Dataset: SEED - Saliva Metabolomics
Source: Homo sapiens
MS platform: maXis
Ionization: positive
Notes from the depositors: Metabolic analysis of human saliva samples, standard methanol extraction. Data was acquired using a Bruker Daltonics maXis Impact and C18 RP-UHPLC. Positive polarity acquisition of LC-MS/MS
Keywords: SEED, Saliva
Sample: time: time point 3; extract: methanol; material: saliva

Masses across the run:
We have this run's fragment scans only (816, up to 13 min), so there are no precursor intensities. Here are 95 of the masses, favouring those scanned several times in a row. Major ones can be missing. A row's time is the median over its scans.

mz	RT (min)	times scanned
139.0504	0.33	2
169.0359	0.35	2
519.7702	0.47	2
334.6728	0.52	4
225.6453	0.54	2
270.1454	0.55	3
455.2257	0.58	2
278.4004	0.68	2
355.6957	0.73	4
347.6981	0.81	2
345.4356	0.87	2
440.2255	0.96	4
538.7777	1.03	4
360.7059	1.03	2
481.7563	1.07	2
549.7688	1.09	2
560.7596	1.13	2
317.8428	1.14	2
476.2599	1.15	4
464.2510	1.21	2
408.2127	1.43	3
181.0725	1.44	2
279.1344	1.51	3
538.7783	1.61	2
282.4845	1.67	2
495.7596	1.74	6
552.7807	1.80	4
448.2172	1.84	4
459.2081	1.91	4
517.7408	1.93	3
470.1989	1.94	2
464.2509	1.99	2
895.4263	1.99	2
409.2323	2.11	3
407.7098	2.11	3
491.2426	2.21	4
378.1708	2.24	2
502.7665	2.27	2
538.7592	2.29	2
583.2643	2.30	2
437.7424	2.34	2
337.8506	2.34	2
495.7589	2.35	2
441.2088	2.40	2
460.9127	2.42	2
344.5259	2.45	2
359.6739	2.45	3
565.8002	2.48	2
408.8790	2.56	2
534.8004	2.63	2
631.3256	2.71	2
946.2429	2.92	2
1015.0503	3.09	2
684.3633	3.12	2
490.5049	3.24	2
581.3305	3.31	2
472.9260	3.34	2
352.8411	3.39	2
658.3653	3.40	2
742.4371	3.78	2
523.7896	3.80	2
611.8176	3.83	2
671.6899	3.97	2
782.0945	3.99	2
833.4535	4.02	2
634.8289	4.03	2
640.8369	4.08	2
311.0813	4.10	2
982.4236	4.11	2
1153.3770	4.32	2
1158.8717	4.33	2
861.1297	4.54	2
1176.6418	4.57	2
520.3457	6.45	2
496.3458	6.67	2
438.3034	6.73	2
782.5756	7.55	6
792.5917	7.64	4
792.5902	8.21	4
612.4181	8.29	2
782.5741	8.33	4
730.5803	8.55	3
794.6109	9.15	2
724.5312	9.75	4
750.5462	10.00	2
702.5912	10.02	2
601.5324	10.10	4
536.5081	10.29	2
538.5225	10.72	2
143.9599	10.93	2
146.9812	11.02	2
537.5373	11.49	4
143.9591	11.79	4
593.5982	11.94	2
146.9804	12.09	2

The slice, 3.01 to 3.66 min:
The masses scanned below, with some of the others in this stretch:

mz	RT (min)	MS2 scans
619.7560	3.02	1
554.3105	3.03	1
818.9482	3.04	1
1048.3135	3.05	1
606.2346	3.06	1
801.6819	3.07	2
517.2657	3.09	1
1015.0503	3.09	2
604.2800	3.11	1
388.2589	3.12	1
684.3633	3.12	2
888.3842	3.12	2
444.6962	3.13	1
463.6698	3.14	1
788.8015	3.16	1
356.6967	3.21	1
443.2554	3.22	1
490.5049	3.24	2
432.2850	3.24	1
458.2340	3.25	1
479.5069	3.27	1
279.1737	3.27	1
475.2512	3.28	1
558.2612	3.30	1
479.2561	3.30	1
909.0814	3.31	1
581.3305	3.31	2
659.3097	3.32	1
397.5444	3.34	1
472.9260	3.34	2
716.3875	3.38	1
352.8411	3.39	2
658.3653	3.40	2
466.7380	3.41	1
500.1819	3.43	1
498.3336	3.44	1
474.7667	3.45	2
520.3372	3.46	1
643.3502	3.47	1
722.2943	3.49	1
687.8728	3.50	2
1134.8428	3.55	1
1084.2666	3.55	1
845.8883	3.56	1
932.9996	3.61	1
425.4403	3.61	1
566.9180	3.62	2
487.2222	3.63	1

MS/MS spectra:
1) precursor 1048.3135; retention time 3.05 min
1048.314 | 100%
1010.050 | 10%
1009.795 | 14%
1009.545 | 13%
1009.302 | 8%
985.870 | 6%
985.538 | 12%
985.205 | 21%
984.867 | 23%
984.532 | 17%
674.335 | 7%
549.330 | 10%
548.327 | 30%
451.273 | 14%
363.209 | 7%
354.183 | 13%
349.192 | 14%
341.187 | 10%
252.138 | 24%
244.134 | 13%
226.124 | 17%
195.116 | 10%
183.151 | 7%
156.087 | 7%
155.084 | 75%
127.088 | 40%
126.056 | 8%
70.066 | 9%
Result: By mass alone: 126.056 C6H8NO2+, 70.066 C4H8N+.

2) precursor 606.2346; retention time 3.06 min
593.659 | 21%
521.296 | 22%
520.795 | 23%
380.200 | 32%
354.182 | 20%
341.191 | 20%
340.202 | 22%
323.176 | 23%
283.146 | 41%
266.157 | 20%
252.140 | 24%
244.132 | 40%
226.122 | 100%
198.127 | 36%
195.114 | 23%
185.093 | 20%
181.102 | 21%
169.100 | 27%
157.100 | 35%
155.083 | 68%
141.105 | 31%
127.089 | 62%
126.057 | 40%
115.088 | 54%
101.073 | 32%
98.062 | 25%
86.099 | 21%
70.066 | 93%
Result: By mass alone: 115.088 C5H11N2O+, 70.066 C4H8N+.

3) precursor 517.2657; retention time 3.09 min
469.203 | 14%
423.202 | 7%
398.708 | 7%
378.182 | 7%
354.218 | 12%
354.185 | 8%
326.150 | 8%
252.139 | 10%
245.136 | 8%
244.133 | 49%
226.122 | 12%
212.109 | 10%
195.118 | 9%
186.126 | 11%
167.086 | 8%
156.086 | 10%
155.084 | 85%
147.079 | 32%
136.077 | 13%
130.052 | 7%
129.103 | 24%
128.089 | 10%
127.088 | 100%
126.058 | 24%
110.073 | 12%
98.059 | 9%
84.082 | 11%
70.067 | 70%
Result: By mass alone: 127.088 C6H11N2O+, 84.082 C5H10N+, 70.067 C4H8N+.

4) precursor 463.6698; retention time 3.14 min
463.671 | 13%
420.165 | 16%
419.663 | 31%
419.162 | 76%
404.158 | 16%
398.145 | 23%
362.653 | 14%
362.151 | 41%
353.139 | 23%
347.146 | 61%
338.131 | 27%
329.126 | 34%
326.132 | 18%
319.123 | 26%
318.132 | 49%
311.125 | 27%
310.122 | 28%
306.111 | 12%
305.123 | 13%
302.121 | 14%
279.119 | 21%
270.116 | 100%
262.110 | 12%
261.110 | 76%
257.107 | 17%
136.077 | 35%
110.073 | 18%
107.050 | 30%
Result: By mass alone: 136.077 C8H10NO+, 107.050 C7H7O+.

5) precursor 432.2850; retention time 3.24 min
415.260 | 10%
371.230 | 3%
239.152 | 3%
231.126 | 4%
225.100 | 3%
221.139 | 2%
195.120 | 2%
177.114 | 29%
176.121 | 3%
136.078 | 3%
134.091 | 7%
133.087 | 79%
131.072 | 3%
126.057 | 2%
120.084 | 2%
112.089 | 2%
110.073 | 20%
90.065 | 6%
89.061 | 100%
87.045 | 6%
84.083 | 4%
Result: Ion formula C18H42NO10+; adduct and structure open. Confidence 1.00. Likely class: Organooxygen compounds.
Fragment ions:
133.087 C6H13O3+
89.061 C4H9O2+
87.045 C4H7O2+

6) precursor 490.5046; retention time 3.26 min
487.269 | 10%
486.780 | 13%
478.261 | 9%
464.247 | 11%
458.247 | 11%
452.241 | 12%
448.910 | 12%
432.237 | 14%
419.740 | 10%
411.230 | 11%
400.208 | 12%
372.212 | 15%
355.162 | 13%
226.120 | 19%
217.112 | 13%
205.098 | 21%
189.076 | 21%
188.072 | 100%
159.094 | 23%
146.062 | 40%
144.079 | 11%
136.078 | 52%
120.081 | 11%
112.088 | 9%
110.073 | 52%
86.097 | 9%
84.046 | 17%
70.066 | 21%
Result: By mass alone: 120.081 C8H10N+, 86.097 C5H12N+, 84.046 C4H6NO+, 70.066 C4H8N+.

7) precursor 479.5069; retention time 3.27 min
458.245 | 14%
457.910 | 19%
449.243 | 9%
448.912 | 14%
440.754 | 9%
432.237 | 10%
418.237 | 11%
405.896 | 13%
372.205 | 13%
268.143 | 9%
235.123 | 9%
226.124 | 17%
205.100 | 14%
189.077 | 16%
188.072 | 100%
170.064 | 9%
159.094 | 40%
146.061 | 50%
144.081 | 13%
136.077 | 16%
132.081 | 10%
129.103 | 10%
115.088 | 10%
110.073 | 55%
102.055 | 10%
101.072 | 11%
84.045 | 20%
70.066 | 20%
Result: By mass alone: 144.081 C10H10N+, 132.081 C9H10N+, 115.088 C5H11N2O+, 102.055 C4H8NO2+, 101.072 C4H9N2O+, 84.045 C4H6NO+, 70.066 C4H8N+.

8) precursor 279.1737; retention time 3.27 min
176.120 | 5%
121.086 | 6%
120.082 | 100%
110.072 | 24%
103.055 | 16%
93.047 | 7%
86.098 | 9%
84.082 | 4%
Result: C15H23N2O3+; most likely C15H22N2O3 as [M+H]+. No structure assigned. Confidence 0.97. Likely class: Carboxylic acids and derivatives.
Structure candidates for C15H22N2O3 [M+H]+, most likely first:
H-Phe-Leu-OH, CC(C)CC(NC(=O)C(N)Cc1ccccc1)C(=O)O (13%)
H-Ile-Phe, CCC(C)C(N)C(=O)NC(Cc1ccccc1)C(=O)O (4%)
Phenylalanylisoleucine, CCC(C)C(NC(=O)C(N)Cc1ccccc1)C(=O)O (4%)
none of these (79%)
Fragment ions:
120.082 C8H10N+ (loss of C7H13NO3)
103.055 C8H7+ (loss of C7H16N2O3)
86.098 C5H12N+ (loss of C10H11NO3)
84.082 C5H10N+ (loss of C10H13NO3)

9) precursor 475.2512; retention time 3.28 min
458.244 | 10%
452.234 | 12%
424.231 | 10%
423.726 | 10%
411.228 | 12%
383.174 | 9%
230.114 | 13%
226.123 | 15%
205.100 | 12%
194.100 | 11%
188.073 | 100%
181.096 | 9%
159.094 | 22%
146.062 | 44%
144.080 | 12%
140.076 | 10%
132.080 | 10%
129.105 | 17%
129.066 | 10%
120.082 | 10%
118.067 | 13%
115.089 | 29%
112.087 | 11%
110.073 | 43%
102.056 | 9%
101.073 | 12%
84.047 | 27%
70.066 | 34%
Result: By mass alone: 120.082 C8H10N+, 102.056 C4H8NO2+, 70.066 C4H8N+.

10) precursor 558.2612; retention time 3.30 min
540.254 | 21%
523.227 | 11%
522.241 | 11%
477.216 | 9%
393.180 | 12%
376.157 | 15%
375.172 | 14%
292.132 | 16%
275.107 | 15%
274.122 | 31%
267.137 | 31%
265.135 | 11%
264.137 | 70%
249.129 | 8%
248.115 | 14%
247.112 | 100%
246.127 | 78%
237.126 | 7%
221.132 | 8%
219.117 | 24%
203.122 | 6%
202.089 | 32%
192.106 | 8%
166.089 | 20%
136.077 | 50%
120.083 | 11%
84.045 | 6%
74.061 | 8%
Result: C27H36N5O8+; most likely C27H35N5O8 as [M+H]+. No structure assigned. Confidence 0.98. Likely class: Polypeptides.
Structure candidates for C27H35N5O8 [M+H]+, most likely first:
CC(O)C(NC(=O)C(Cc1ccc(O)cc1)NC(=O)C(N)CCC(N)=O)C(=O)NC(Cc1ccccc1)C(=O)O (in silico) (21%)
none of these (79%)
Fragment ions:
477.216 C26H29N4O5+
375.172 C23H23N2O3+ (loss of C4H13N3O5)
275.107 C19H15O2+
274.122 C19H16NO+
265.135 C17H17N2O+
249.129 C18H17O+
247.112 C18H15O+
246.127 C18H16N+
221.132 C17H17+
219.117 C17H15+
136.077 C8H10NO+
84.045 C4H6NO+
74.061 C3H8NO+

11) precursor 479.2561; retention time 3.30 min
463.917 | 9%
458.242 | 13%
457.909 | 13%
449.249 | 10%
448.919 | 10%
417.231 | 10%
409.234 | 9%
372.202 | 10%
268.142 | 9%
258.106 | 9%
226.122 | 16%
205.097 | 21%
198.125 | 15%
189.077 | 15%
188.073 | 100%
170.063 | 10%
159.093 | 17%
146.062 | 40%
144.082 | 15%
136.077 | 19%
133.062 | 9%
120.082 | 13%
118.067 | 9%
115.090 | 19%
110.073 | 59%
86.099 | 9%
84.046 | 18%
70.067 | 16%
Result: By mass alone: 144.082 C10H10N+, 136.077 C8H10NO+, 120.082 C8H10N+, 84.046 C4H6NO+, 70.067 C4H8N+.

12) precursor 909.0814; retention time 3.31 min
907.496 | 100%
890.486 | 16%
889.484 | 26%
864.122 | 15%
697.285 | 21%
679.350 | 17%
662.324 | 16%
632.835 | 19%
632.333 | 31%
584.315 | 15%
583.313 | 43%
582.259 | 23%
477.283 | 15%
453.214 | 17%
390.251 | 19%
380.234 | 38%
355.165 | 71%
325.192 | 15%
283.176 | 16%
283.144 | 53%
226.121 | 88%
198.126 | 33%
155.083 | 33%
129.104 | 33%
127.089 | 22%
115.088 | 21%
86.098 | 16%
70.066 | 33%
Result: By mass alone: 129.104 C6H13N2O+, 115.088 C5H11N2O+, 86.098 C5H12N+, 70.066 C4H8N+.

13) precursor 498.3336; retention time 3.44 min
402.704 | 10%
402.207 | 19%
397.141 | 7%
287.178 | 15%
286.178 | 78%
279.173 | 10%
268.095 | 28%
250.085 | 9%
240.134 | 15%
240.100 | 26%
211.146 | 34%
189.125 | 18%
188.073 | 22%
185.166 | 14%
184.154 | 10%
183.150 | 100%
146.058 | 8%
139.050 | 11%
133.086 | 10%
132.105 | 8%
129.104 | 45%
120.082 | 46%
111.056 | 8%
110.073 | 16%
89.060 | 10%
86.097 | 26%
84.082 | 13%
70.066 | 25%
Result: C24H44N5O6+; most likely C24H43N5O6 as [M+H]+. No structure assigned. Confidence 0.96. Likely class: Polypeptides.
Fragment ions:
286.178 C13H24N3O4+
279.173 C15H23N2O3+
240.134 C11H18N3O3+
211.146 C11H19N2O2+
189.125 C8H17N2O3+
188.073 C11H10NO2+
185.166 C10H21N2O+
183.150 C10H19N2O+
139.050 C6H7N2O2+
129.104 C6H13N2O+
120.082 C8H10N+
111.056 C5H7N2O+
86.097 C5H12N+
84.082 C5H10N+
70.066 C4H8N+

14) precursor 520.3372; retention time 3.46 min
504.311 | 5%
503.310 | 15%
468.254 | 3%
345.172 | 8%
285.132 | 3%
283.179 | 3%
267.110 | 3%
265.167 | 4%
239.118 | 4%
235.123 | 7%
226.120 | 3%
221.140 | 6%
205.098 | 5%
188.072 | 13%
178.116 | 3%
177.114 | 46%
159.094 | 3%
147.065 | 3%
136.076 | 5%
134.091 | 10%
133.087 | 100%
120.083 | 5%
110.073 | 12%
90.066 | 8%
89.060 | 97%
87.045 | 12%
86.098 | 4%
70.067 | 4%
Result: Ion formula C22H50NO12+; adduct and structure open. Confidence 0.97. Likely class: Organooxygen compounds.
Fragment ions:
503.310 C22H47O12+ (loss of NH3)
221.140 C10H21O5+
188.072 C11H10NO2+
133.087 C6H13O3+
89.060 C4H9O2+
87.045 C4H7O2+

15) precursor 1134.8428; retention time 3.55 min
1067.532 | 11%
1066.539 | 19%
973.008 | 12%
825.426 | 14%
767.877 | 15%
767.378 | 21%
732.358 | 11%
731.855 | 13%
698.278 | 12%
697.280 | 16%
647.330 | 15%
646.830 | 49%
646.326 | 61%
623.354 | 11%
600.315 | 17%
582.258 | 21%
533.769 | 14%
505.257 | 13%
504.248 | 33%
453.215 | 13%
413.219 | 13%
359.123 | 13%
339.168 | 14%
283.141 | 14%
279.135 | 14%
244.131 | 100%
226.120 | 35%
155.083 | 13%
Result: Unknown.

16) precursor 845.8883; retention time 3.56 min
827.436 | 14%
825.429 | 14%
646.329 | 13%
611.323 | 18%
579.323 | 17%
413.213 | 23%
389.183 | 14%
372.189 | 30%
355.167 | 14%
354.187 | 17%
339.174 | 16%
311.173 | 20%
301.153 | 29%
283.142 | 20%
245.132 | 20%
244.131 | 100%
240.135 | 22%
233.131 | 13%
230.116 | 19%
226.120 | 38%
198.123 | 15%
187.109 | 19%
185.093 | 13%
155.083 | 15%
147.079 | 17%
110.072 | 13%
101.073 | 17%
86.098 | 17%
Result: By mass alone: 86.098 C5H12N+.

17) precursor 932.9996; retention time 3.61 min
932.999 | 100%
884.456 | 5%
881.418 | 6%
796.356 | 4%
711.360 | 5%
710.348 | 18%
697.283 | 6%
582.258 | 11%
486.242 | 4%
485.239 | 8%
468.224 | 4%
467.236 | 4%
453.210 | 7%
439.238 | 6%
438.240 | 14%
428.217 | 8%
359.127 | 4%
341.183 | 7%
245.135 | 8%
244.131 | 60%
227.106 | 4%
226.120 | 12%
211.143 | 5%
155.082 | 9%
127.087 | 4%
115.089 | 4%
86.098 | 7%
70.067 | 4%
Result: By mass alone: 70.067 C4H8N+.

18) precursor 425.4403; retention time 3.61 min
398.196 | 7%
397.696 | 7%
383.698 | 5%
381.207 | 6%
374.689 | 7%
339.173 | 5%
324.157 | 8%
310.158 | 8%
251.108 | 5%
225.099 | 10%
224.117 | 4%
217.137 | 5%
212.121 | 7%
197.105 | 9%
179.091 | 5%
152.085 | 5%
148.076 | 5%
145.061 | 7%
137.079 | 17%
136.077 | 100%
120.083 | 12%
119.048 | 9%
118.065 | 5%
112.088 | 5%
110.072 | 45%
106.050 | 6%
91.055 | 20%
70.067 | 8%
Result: By mass alone: 145.061 C5H9N2O3+, 106.050 C3H8NO3+, 91.055 C7H7+.

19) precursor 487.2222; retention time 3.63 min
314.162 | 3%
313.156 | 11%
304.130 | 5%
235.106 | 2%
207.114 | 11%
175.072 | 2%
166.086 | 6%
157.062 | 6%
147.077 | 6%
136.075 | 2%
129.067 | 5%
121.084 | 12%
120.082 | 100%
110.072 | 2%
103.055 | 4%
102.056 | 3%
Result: C24H31N4O7+; most likely C24H30N4O7 as [M+H]+. No structure assigned. Confidence 0.96. Likely class: Polypeptides.
Structure candidates for C24H30N4O7 [M+H]+, most likely first:
NC(CO)C(=O)NC(CO)C(=O)NC(Cc1ccccc1)C(=O)NC(Cc1ccccc1)C(=O)O (in silico) (21%)
none of these (79%)
Fragment ions:
313.156 C18H21N2O3+ (loss of C6H10N2O4)
304.130 C15H18N3O4+ (loss of C9H13NO3)
207.114 C11H15N2O2+
166.086 C9H12NO2+
157.062 C6H9N2O3+
147.077 C5H11N2O3+
129.067 C5H9N2O2+
120.082 C8H10N+

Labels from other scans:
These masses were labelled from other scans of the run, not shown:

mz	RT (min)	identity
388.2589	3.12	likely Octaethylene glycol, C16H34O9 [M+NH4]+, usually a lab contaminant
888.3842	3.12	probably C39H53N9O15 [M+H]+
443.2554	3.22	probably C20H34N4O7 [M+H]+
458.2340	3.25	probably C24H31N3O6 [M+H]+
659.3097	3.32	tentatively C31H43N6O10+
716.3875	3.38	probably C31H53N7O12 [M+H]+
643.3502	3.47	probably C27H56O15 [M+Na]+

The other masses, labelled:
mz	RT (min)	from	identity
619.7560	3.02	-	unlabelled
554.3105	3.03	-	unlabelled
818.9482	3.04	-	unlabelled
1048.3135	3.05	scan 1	unlabelled
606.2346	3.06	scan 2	unlabelled
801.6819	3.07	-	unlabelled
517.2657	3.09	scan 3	unlabelled
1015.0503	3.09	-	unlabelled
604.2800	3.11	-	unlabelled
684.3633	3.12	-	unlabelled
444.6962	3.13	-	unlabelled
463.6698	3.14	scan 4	unlabelled
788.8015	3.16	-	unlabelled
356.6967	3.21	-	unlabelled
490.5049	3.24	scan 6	unlabelled
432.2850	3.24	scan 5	C18H42NO10+
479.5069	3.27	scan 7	unlabelled
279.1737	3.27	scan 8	probably C15H22N2O3 [M+H]+
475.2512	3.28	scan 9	unlabelled
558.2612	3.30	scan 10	probably C27H35N5O8 [M+H]+
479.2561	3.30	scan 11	unlabelled
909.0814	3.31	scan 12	unlabelled
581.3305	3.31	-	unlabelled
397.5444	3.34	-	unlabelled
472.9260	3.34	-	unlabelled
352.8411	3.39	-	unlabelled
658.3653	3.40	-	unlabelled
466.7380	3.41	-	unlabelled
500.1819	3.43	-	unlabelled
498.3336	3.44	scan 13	probably C24H43N5O6 [M+H]+
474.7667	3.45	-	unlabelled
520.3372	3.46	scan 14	C22H50NO12+
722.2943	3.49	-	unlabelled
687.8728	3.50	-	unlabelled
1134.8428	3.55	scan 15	unlabelled
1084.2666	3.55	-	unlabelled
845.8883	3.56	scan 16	unlabelled
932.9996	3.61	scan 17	unlabelled
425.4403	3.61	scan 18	unlabelled
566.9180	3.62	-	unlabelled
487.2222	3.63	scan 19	probably C24H30N4O7 [M+H]+